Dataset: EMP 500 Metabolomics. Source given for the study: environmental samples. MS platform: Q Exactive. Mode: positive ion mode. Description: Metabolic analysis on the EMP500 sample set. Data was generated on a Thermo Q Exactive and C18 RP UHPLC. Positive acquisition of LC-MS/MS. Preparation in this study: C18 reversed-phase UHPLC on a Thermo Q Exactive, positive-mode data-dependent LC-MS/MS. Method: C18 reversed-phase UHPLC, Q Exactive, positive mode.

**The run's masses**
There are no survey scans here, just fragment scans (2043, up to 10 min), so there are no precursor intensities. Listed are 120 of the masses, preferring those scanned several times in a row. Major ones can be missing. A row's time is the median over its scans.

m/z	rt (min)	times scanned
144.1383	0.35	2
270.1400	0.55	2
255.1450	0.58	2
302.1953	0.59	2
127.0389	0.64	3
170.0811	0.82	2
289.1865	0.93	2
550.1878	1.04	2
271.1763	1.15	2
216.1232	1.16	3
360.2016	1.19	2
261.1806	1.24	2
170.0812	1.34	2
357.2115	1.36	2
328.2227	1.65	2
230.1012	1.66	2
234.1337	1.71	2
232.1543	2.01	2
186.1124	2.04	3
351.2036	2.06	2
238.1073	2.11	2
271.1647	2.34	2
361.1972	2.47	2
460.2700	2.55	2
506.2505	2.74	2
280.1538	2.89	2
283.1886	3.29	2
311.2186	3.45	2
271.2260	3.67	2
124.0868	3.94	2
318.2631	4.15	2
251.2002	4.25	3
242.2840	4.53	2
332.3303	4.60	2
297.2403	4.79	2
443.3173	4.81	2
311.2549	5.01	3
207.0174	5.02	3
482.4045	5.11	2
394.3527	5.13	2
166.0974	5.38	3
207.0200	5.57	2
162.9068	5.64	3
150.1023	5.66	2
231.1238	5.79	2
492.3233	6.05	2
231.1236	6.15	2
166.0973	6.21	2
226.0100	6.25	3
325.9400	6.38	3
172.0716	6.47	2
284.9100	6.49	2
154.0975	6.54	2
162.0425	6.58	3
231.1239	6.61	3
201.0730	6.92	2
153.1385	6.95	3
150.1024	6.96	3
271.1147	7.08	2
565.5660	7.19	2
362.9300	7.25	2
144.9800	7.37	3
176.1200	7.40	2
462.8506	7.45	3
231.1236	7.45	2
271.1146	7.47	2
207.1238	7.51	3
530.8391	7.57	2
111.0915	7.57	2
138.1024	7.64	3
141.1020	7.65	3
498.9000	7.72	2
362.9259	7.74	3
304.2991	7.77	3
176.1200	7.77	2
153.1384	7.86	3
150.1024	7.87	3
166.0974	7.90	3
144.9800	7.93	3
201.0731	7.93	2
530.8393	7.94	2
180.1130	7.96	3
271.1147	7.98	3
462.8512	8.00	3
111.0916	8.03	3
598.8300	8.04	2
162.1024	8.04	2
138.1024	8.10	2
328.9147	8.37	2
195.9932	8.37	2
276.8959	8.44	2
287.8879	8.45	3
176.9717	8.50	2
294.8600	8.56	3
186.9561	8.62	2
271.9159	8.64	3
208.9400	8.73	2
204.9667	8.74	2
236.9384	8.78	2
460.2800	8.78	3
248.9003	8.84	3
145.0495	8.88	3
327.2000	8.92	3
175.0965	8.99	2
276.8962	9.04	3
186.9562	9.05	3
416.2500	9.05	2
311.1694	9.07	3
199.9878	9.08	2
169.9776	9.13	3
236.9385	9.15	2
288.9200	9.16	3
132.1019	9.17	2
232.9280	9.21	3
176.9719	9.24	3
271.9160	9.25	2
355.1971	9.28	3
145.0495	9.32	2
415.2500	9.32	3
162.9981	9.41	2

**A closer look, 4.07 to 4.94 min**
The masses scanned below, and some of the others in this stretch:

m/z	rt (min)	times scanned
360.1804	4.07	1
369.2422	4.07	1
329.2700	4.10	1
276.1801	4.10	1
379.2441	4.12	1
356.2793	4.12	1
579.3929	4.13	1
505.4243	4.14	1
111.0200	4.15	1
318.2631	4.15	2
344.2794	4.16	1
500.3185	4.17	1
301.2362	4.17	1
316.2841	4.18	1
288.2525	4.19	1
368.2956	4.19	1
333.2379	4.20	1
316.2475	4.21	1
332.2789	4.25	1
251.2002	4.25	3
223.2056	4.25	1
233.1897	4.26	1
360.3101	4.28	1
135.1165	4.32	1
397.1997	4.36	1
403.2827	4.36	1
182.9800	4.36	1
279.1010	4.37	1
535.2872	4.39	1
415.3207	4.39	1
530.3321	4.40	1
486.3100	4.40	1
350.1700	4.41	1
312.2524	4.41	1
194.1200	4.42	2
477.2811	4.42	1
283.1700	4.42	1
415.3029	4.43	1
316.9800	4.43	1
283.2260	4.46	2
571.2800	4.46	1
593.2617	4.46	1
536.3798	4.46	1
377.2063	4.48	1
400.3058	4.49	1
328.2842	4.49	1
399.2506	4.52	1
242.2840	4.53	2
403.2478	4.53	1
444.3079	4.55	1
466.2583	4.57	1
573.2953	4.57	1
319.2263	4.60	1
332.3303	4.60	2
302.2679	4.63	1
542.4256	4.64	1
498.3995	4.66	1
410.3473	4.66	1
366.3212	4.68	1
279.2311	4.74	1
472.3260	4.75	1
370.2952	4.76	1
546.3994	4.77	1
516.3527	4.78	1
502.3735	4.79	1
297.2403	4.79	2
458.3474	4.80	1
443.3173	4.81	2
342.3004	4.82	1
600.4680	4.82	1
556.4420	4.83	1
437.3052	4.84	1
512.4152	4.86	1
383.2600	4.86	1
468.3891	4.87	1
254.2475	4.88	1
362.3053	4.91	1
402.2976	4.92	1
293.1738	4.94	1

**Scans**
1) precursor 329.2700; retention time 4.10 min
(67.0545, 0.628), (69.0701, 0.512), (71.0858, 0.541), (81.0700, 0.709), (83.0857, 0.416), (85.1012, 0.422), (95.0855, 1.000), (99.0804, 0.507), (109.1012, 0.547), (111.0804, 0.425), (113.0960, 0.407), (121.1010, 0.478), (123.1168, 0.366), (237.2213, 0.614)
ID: C19H37O4+; most likely C19H36O4 as [M+H]+. No structure assigned. Confidence 0.94.
Annotated peaks: 67.0545: C5H7+; 69.0701: C5H9+; 71.0858: C5H11+; 81.0700: C6H9+; 83.0857: C6H11+; 85.1012: C6H13+; 95.0855: C7H11+; 99.0804: C6H11O+; 109.1012: C8H13+; 111.0804: C7H11O+; 113.0960: C7H13O+; 121.1010: C9H13+; 123.1168: C9H15+; 237.2213: C16H29O+

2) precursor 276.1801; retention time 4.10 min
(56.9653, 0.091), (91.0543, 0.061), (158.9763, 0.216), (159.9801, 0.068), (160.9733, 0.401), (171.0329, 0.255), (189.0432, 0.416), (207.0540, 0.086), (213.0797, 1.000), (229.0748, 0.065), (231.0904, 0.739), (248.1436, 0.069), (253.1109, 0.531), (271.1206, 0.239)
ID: Best ion formula, uncertain: C13H26NO5+. This spectrum alone may not be enough to confirm it. Much of the strong signal is not assigned to this ion.

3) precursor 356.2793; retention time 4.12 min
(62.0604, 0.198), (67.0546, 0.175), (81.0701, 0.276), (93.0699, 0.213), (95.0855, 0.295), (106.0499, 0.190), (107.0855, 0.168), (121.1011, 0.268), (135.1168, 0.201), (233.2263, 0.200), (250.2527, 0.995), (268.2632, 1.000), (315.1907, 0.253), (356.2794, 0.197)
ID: C20H38NO4+; most likely C20H37NO4 as [M+H]+. No structure assigned. Confidence 0.84.
Annotated peaks: 62.0604: C2H8NO+; 67.0546: C5H7+; 81.0701: C6H9+; 93.0699: C7H9+; 95.0855: C7H11+; 106.0499: C3H8NO3+; 107.0855: C8H11+; 121.1011: C9H13+; 135.1168: C10H15+; 233.2263: C17H29+; 250.2527: C17H32N+; 268.2632: C17H34NO+; 356.2794: precursor

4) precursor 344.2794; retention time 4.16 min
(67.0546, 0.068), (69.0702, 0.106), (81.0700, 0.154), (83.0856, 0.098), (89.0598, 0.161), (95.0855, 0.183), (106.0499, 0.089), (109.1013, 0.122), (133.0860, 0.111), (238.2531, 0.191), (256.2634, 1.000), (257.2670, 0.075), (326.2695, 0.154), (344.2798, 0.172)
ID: Ion formula C19H38NO4+; adduct and structure open. Confidence 1.00.
Annotated peaks: 67.0546: C5H7+; 69.0702: C5H9+; 81.0700: C6H9+; 83.0856: C6H11+; 95.0855: C7H11+; 106.0499: C3H8NO3+; 109.1013: C8H13+; 238.2531: C16H32N+; 256.2634: C16H34NO+; 326.2695: C19H36NO3+; 344.2798: precursor

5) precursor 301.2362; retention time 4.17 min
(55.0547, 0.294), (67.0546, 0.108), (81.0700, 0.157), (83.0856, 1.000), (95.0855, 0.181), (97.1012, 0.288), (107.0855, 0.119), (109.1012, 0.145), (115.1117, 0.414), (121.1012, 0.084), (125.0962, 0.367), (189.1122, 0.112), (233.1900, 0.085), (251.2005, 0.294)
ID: C17H33O4+; most likely C17H32O4 as [M+H]+. No structure assigned. Confidence 0.93.
Annotated peaks: 55.0547: C4H7+; 67.0546: C5H7+; 81.0700: C6H9+; 83.0856: C6H11+; 95.0855: C7H11+; 97.1012: C7H13+; 107.0855: C8H11+; 109.1012: C8H13+; 115.1117: C7H15O+; 121.1012: C9H13+; 125.0962: C8H13O+; 189.1122: C9H17O4+; 233.1900: C16H25O+; 251.2005: C16H27O2+

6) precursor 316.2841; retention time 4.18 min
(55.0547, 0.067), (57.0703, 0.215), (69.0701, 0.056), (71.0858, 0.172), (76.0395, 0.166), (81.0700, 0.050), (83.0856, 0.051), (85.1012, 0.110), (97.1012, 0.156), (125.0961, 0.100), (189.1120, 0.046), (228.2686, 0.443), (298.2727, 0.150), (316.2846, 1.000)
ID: Ion formula C18H38NO3+; adduct and structure open. Confidence 1.00.
Annotated peaks: 55.0547: C4H7+; 57.0703: C4H9+; 69.0701: C5H9+; 71.0858: C5H11+; 76.0395: C2H6NO2+; 81.0700: C6H9+; 83.0856: C6H11+; 85.1012: C6H13+; 97.1012: C7H13+; 125.0961: C8H13O+; 228.2686: C15H34N+; 298.2727: C18H36NO2+; 316.2846: precursor

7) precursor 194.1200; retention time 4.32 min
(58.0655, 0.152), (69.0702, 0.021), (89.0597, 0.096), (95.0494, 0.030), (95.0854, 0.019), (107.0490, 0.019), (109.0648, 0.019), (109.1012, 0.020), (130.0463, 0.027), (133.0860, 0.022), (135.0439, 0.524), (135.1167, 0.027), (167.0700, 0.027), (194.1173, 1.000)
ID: C11H16NO2+; most likely C11H15NO2 as [M+H]+. No structure assigned. Confidence 0.80.
Structure candidates for C11H15NO2 [M+H]+, most likely first: Butyl 4-aminobenzoate, CCCCOC(=O)c1ccc(N)cc1 0.20; pentyl pyridine-4-carboxylate, CCCCCOC(=O)c1ccncc1 0.04; something else 0.76
Annotated peaks: 58.0655: C3H8N+; 95.0494: C6H7O+; 135.0439: C8H7O2+; 135.1167: C10H15+; 194.1173: precursor

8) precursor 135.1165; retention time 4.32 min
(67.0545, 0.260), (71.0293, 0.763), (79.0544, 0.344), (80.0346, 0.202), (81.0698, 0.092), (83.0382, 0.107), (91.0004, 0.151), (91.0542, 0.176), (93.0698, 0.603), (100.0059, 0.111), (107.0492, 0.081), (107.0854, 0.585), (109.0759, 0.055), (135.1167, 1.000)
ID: Ion formula C10H15+; adduct and structure open. Confidence 0.99.
Annotated peaks: 67.0545: C5H7+; 79.0544: C6H7+; 81.0698: C6H9+; 91.0542: C7H7+; 93.0698: C7H9+; 107.0854: C8H11+; 135.1167: precursor

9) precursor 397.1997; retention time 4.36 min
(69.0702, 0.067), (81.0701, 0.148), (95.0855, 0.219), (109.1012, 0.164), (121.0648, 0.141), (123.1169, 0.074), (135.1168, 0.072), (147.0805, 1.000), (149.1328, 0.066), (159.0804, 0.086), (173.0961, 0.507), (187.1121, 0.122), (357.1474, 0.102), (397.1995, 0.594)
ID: C22H30NaO5+; most likely C22H30O5 as [M+Na]+. No structure assigned. This scan alone may not settle the call. Confidence 0.81.
Annotated peaks: 69.0702: C5H9+; 81.0701: C6H9+; 95.0855: C7H11+; 109.1012: C8H13+; 121.0648: C8H9O+; 123.1169: C9H15+; 135.1168: C10H15+; 147.0805: C10H11O+; 149.1328: C11H17+; 159.0804: C11H11O+; 173.0961: C12H13O+; 187.1121: C13H15O+; 397.1995: precursor

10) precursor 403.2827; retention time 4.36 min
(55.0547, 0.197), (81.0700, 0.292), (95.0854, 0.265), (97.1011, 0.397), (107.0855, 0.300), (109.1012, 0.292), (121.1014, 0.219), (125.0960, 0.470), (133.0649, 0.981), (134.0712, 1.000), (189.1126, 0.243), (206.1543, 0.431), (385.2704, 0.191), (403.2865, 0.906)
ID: C25H39O4+; most likely C25H38O4 as [M+H]+. No structure assigned. Confidence 0.82. Likely class: Steroids and steroid derivatives. This scan alone may not settle the call.
Structure candidates for C25H38O4 [M+H]+, most likely first: COC(=O)CCC(C)C1CCC2C3CCC4CC(=O)CCC4(C)C3CC(=O)C12C 0.22; COC(=O)CCC(C)C1CCC2C3CCC4CC5CCC4(C)C3(O5)C(=O)CC12C 0.04; COC(=O)CCC(C)C1CCC2C3C(=O)CC4CCCCC4(C)C3C(=O)CC12C 0.03; something else 0.71
Annotated peaks: 55.0547: C4H7+; 81.0700: C6H9+; 95.0854: C7H11+; 97.1011: C7H13+; 107.0855: C8H11+; 109.1012: C8H13+; 121.1014: C9H13+; 125.0960: C8H13O+; 133.0649: C9H9O+; 189.1126: C9H17O4+; 403.2865: precursor

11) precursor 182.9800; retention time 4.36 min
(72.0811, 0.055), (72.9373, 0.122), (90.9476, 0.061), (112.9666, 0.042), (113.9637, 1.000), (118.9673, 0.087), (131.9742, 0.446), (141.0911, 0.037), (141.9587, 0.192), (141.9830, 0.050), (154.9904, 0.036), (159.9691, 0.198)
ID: Likely inorganic or metal-containing ion. Confidence 0.80.

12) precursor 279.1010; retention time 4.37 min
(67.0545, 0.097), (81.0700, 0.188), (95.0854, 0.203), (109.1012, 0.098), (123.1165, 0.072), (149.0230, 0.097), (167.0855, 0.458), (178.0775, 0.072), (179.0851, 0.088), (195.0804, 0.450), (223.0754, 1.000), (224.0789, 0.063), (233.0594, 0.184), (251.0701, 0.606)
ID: C18H15O3+; most likely C18H14O3 as [M+H]+. No structure assigned. Confidence 0.83.
Structure candidates for C18H14O3 [M+H]+, most likely first: 2-ethoxy-3-phenylnaphthalene-1,4-dione, CCOC1=C(c2ccccc2)C(=O)c2ccccc2C1=O 0.35; 2-ethoxy-6-phenylnaphthalene-1,4-dione, CCOC1=CC(=O)c2cc(-c3ccccc3)ccc2C1=O 0.05; something else 0.60
Annotated peaks: 67.0545: C5H7+; 81.0700: C6H9+; 149.0230: C8H5O3+; 167.0855: C13H11+; 179.0851: C14H11+; 195.0804: C14H11O+; 223.0754: C15H11O2+; 233.0594: C16H9O2+; 251.0701: C16H11O3+

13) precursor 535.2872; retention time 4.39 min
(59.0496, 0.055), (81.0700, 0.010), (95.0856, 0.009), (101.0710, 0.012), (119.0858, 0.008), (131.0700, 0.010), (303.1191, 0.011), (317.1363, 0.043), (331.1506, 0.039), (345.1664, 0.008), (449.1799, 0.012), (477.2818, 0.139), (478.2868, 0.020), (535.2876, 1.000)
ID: Best ion formula, uncertain: C27H44NaO9+. Confidence 0.82.
Annotated peaks: 59.0496: C3H7O+; 81.0700: C6H9+; 95.0856: C7H11+; 119.0858: C9H11+; 131.0700: C6H11O3+; 303.1191: C15H20NaO5+; 317.1363: C16H22NaO5+; 331.1506: C17H24NaO5+; 345.1664: C18H26NaO5+; 449.1799: C21H30NaO9+; 477.2818: C25H42NaO7+; 535.2876: precursor

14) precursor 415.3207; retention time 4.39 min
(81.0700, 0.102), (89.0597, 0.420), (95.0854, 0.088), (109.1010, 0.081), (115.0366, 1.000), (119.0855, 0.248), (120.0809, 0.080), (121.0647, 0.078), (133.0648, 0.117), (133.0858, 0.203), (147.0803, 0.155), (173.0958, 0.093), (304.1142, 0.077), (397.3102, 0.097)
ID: C27H43O3+; most likely C27H42O3 as [M+H]+. No structure assigned. Confidence 0.84. Likely class: Steroids and steroid derivatives.
Annotated peaks: 81.0700: C6H9+; 95.0854: C7H11+; 109.1010: C8H13+; 119.0855: C9H11+; 121.0647: C8H9O+; 133.0648: C9H9O+; 147.0803: C10H11O+; 173.0958: C12H13O+; 397.3102: C27H41O2+

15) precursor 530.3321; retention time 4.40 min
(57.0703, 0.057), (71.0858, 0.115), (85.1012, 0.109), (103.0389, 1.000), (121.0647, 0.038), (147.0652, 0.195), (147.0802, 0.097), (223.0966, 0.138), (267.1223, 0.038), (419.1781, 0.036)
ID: Best ion formula, uncertain: C27H48NO9+. This ion alone may not settle the call. Confidence 0.75.
Annotated peaks: 57.0703: C4H9+; 71.0858: C5H11+; 85.1012: C6H13+; 103.0389: C4H7O3+; 147.0652: C6H11O4+; 147.0802: C10H11O+; 223.0966: C12H15O4+

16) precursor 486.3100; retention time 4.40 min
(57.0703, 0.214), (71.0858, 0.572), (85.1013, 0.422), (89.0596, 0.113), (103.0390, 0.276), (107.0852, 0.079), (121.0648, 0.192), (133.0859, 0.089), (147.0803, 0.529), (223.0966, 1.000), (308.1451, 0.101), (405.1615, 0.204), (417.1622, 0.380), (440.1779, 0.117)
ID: By mass alone: 133.0859 C6H13O3+, 121.0648 C8H9O+, 107.0852 C8H11+, 103.0390 C4H7O3+, 89.0596 C4H9O2+, 85.1013 C6H13+, 71.0858 C5H11+, 57.0703 C4H9+. Formula candidates: C22H50NO6P2+, score 0.10.

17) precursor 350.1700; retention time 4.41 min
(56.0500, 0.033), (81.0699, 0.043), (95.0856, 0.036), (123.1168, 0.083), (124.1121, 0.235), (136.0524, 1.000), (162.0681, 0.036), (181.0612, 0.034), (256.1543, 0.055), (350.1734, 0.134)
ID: By mass alone: 124.1121 C8H14N+, 123.1168 C9H15+. Formula candidates: C17H24N3O5+, score 0.28.

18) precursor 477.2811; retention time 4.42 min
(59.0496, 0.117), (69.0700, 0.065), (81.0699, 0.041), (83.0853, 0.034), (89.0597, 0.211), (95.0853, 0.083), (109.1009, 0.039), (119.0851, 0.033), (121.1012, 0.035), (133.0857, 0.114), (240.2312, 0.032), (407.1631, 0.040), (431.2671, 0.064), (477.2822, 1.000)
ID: By mass alone: 121.1012 C9H13+, 119.0851 C9H11+, 109.1009 C8H13+, 95.0853 C7H11+, 89.0597 C4H9O2+, 83.0853 C6H11+, 81.0699 C6H9+, 69.0700 C5H9+, 59.0496 C3H7O+. Often a marker: 89.0597 (polyethylene glycol unit); isomers are possible. Formula candidates: C22H41N2O9+, score 0.10.

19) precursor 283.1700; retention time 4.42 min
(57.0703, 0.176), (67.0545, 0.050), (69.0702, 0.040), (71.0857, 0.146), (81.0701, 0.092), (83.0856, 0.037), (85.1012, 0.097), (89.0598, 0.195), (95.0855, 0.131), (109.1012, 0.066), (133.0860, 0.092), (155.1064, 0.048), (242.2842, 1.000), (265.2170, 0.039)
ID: By mass alone: 133.0860 C6H13O3+, 109.1012 C8H13+, 95.0855 C7H11+, 89.0598 C4H9O2+, 85.1012 C6H13+, 81.0701 C6H9+, 71.0857 C5H11+, 67.0545 C5H7+, 57.0703 C4H9+. Often a marker: 89.0598 (polyethylene glycol unit); isomers are possible.

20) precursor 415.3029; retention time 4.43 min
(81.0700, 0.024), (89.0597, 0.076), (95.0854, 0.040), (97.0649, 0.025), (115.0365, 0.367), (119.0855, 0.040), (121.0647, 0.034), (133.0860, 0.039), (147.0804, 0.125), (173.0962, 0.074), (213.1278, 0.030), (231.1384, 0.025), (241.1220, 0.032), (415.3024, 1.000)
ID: By mass alone: 133.0860 C6H13O3+, 119.0855 C9H11+, 97.0649 C6H9O+, 95.0854 C7H11+, 89.0597 C4H9O2+, 81.0700 C6H9+. Often a marker: 89.0597 (polyethylene glycol unit); isomers are possible.

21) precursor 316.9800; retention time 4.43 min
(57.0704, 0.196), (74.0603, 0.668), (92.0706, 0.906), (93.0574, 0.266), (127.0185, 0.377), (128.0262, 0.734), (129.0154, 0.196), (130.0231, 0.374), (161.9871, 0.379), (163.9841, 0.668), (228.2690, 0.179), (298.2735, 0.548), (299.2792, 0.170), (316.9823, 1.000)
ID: By mass alone: 92.0706 C3H10NO2+, 74.0603 C3H8NO+, 57.0704 C4H9+.

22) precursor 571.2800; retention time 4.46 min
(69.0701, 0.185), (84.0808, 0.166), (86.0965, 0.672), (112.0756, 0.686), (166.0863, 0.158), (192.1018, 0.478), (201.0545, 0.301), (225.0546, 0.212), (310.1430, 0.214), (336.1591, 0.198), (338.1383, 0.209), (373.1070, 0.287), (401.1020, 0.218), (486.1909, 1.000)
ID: C34H39N2O6+; most likely C34H38N2O6 as [M+H]+. No structure assigned. Confidence 0.99. Likely class: Benzodioxoles.
Structure candidates for C34H38N2O6 [M+H]+, most likely first: O=C(C1C=CC(c2ccc3c(c2)OCO3)C(C=Cc2ccc3c(c2)OCO3)C1C(=O)N1CCCCC1)N1CCCCC1 0.14; O=C(C1C=CC(c2ccc3c(c2)OCO3)C(C(=O)N2CCCCC2)C1C=Cc1ccc2c(c1)OCO2)N1CCCCC1 0.05; O=C(C=CC1C(C(=O)N2CCCCC2)C(C=Cc2ccc3c(c2)OCO3)C1c1ccc2c(c1)OCO2)N1CCCCC1 0.03; O=C(C=CC1C(C(=O)N2CCCCC2)C=CC(c2ccc3c(c2)OCO3)C1c1ccc2c(c1)OCO2)N1CCCCC1 0.03; something else 0.75
Annotated peaks: 69.0701: C5H9+; 84.0808: C5H10N+; 86.0965: C5H12N+; 112.0756: C6H10NO+; 166.0863: C9H12NO2+; 192.1018: C11H14NO2+; 201.0545: C12H9O3+; 225.0546: C14H9O3+; 310.1430: C19H20NO3+; 336.1591: C21H22NO3+; 338.1383: C20H20NO4+; 373.1070: C23H17O5+; 401.1020: C24H17O6+; 486.1909: C29H28NO6+

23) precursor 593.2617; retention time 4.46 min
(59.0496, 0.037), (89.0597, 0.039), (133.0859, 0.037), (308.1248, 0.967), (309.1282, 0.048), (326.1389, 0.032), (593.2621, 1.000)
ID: Appears at about the same time as scan 22, and together they fit one molecule, C34H38N2O6, as [M+H]+ there and [M+Na]+ here. So this ion is probably C34H38N2NaO6+.
Annotated peaks: 308.1248: C17H19NNaO3+; 593.2621: precursor

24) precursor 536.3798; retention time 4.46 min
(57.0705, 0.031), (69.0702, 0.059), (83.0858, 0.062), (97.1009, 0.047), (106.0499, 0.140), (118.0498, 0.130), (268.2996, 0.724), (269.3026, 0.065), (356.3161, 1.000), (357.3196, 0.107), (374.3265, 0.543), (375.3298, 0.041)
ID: Tentatively the lipid HexCer 21:0;O3 (C27H53NO9, [M+H]+). Confidence 0.58.
Annotated peaks: 69.0702: C5H9+; 83.0858: C6H11+; 97.1009: C7H13+; 106.0499: C3H8NO3+; 118.0498: C4H8NO3+; 268.2996: C18H38N+; 356.3161: C21H42NO3+; 374.3265: C21H44NO4+

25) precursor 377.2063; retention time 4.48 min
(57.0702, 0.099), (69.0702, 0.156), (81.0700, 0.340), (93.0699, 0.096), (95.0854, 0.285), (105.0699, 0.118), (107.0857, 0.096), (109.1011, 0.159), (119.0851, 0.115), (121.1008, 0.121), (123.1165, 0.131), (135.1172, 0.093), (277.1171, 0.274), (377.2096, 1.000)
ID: Best ion formula, uncertain: C20H34KO4+. This ion alone may not settle the call. Confidence 0.55.
Annotated peaks: 57.0702: C4H9+; 69.0702: C5H9+; 81.0700: C6H9+; 93.0699: C7H9+; 95.0854: C7H11+; 105.0699: C8H9+; 107.0857: C8H11+; 109.1011: C8H13+; 119.0851: C9H11+; 121.1008: C9H13+; 123.1165: C9H15+; 135.1172: C10H15+; 377.2096: precursor

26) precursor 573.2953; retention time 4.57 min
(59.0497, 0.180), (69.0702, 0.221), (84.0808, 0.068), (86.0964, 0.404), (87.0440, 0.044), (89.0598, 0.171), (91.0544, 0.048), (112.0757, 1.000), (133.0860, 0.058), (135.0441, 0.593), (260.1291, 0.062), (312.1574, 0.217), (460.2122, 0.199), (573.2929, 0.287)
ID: C34H41N2O6+; most likely C34H40N2O6 as [M+H]+. No structure assigned. Confidence 0.95. Likely class: Benzodioxoles.
Annotated peaks: 59.0497: C3H7O+; 69.0702: C5H9+; 84.0808: C5H10N+; 86.0964: C5H12N+; 87.0440: C4H7O2+; 91.0544: C7H7+; 112.0757: C6H10NO+; 135.0441: C8H7O2+; 260.1291: C15H18NO3+; 312.1574: C16H24O6+•; 460.2122: C28H30NO5+; 573.2929: precursor

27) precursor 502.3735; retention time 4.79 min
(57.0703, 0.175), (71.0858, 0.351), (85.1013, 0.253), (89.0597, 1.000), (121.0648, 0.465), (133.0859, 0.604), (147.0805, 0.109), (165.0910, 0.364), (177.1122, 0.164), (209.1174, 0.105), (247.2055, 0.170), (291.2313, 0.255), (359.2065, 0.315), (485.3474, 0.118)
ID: C27H52NO7+; most likely C27H48O7 as [M+NH4]+. No structure assigned. Confidence 0.98. Likely class: Benzene and substituted derivatives.
Structure candidates for C27H48O7 [M+NH4]+, most likely first: CCCCCCC(C)(C)c1ccc(OCCOCCOCCOCCOCCOCCO)cc1 0.21; CCCCCCCCCc1ccc(OCCOCCOCCOCCOCCOCCO)cc1 0.14; something else 0.65
Annotated peaks: 57.0703: C4H9+; 71.0858: C5H11+; 85.1013: C6H13+; 121.0648: C8H9O+; 147.0805: C10H11O+; 165.0910: C10H13O2+; 209.1174: C12H17O3+; 247.2055: C17H27O+; 359.2065: C18H31O7+; 485.3474: C27H49O7+

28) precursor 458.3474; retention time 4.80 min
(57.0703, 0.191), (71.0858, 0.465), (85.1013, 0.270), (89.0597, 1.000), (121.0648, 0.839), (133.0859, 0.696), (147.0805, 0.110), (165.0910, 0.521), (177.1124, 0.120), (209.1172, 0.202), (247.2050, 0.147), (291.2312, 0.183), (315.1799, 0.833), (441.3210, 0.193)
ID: C25H48NO6+; most likely C25H44O6 as [M+NH4]+. No structure assigned. Confidence 0.99.
Structure candidates for C25H44O6 [M+NH4]+, most likely first: CCCCCCC(C)(C)c1ccc(OCCOCCOCCOCCOCCO)cc1 0.28; CCCCCCCCCc1ccc(OCCOCCOCCOCCOCCO)cc1 0.14; something else 0.58
Annotated peaks: 57.0703: C4H9+; 71.0858: C5H11+; 85.1013: C6H13+; 121.0648: C8H9O+; 147.0805: C10H11O+; 165.0910: C10H13O2+; 209.1172: C12H17O3+; 247.2050: C17H27O+; 315.1799: C16H27O6+; 441.3210: C25H45O6+

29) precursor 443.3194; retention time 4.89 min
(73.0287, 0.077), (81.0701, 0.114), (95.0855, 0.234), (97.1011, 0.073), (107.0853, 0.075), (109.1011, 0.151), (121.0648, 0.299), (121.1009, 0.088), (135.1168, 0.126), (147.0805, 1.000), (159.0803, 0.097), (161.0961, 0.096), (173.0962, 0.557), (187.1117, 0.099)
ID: By mass alone: 135.1168 C10H15+, 121.1009 C9H13+, 109.1011 C8H13+, 107.0853 C8H11+, 97.1011 C7H13+, 95.0855 C7H11+, 81.0701 C6H9+, 73.0287 C3H5O2+. Formula candidates: C25H47O4S+, score 0.21.

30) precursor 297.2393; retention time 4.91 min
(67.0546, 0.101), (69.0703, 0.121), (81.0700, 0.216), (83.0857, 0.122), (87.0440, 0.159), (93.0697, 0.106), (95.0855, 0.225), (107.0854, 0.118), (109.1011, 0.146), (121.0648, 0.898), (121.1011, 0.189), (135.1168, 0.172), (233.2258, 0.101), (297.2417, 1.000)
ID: Best ion formula, uncertain: C18H33O3+. Confidence 0.70.
Annotated peaks: 67.0546: C5H7+; 69.0703: C5H9+; 81.0700: C6H9+; 83.0857: C6H11+; 87.0440: C4H7O2+; 93.0697: C7H9+; 95.0855: C7H11+; 107.0854: C8H11+; 109.1011: C8H13+; 121.0648: C8H9O+; 121.1011: C9H13+; 135.1168: C10H15+; 233.2258: C17H29+; 297.2417: precursor

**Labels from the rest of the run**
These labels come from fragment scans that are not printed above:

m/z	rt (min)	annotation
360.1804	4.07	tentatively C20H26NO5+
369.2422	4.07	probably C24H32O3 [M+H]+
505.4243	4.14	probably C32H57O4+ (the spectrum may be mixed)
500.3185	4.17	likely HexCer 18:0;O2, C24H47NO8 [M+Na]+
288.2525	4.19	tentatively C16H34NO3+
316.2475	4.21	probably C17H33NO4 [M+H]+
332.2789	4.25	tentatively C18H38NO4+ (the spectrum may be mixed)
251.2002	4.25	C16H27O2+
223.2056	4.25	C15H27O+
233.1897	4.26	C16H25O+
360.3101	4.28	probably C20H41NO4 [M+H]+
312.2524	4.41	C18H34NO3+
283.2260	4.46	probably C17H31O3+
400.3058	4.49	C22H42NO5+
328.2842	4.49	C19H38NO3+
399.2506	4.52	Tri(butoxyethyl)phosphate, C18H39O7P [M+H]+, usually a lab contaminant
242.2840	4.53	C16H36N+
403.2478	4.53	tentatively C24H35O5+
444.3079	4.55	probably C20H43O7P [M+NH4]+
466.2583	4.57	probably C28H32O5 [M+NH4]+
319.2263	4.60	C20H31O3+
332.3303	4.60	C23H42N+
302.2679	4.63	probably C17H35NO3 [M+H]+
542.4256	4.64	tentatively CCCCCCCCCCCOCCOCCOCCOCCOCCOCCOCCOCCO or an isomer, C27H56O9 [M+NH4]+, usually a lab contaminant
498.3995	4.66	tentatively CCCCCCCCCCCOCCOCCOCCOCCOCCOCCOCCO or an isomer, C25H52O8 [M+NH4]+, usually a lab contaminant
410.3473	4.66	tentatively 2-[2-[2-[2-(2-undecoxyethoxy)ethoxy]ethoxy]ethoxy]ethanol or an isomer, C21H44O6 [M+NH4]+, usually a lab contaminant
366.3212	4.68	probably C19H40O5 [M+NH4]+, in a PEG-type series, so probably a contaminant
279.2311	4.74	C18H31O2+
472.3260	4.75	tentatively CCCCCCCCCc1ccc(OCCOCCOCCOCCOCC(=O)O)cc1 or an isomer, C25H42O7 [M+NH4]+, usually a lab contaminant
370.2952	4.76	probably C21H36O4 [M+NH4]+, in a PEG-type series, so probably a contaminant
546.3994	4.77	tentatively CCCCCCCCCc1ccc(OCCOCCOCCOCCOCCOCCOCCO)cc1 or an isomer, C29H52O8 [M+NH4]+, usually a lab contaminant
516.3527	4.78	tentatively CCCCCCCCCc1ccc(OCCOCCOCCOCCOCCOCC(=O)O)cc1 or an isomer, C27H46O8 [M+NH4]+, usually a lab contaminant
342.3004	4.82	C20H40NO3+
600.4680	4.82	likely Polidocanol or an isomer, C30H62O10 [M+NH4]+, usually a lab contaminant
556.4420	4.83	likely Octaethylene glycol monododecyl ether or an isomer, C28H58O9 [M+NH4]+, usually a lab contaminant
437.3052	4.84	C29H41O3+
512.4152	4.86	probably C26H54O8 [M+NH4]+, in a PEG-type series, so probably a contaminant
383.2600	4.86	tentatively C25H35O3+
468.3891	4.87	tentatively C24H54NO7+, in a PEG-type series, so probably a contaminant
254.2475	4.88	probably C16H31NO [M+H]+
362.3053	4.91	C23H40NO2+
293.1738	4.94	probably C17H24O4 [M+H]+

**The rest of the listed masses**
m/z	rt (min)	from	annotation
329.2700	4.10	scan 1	probably C19H36O4 [M+H]+
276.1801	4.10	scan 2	tentatively C13H26NO5+ (the spectrum may be mixed)
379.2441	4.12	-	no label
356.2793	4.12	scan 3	probably C20H37NO4 [M+H]+
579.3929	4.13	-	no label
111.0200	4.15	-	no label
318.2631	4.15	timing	probably [M+NH4]+ of the molecule that gives 301.2362 (C17H32O4)
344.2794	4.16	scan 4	C19H38NO4+
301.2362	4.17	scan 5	probably C17H32O4 [M+H]+
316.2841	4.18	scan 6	C18H38NO3+
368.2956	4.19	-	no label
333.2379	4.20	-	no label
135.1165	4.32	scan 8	C10H15+
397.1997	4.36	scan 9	probably C22H30O5 [M+Na]+
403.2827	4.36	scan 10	probably C25H38O4 [M+H]+
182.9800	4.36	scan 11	probably an inorganic or metal-containing ion
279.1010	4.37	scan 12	probably C18H14O3 [M+H]+
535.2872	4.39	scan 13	tentatively C27H44NaO9+
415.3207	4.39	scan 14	probably C27H42O3 [M+H]+
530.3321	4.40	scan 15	tentatively C27H48NO9+
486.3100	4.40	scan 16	no label
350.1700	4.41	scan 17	no label
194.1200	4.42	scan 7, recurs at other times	probably C11H15NO2 [M+H]+ (perhaps background, or a peak's tail)
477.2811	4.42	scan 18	no label
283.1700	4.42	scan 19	no label
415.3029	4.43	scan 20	no label
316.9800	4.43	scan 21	no label
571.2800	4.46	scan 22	probably C34H38N2O6 [M+H]+
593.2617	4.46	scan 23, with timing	probably [M+Na]+ of the molecule that gives 571.2800 (C34H38N2O6)
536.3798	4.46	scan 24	tentatively HexCer 21:0;O3, C27H53NO9 [M+H]+
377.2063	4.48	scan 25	tentatively C20H34KO4+
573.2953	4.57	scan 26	probably C34H40N2O6 [M+H]+
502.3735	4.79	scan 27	probably C27H48O7 [M+NH4]+, in a PEG-type series, so probably a contaminant
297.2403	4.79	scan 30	tentatively C18H33O3+
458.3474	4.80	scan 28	probably C25H44O6 [M+NH4]+, in a PEG-type series, so probably a contaminant
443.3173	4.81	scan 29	no label
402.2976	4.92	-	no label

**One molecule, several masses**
- At 4.17 min, 2 masses probably come from one molecule, C17H32O4: 301.2362 [M+H]+ and 318.2631 [M+NH4]+.
- At 4.46 min, 2 masses probably come from one molecule, C34H38N2O6: 571.2800 [M+H]+ and 593.2617 [M+Na]+.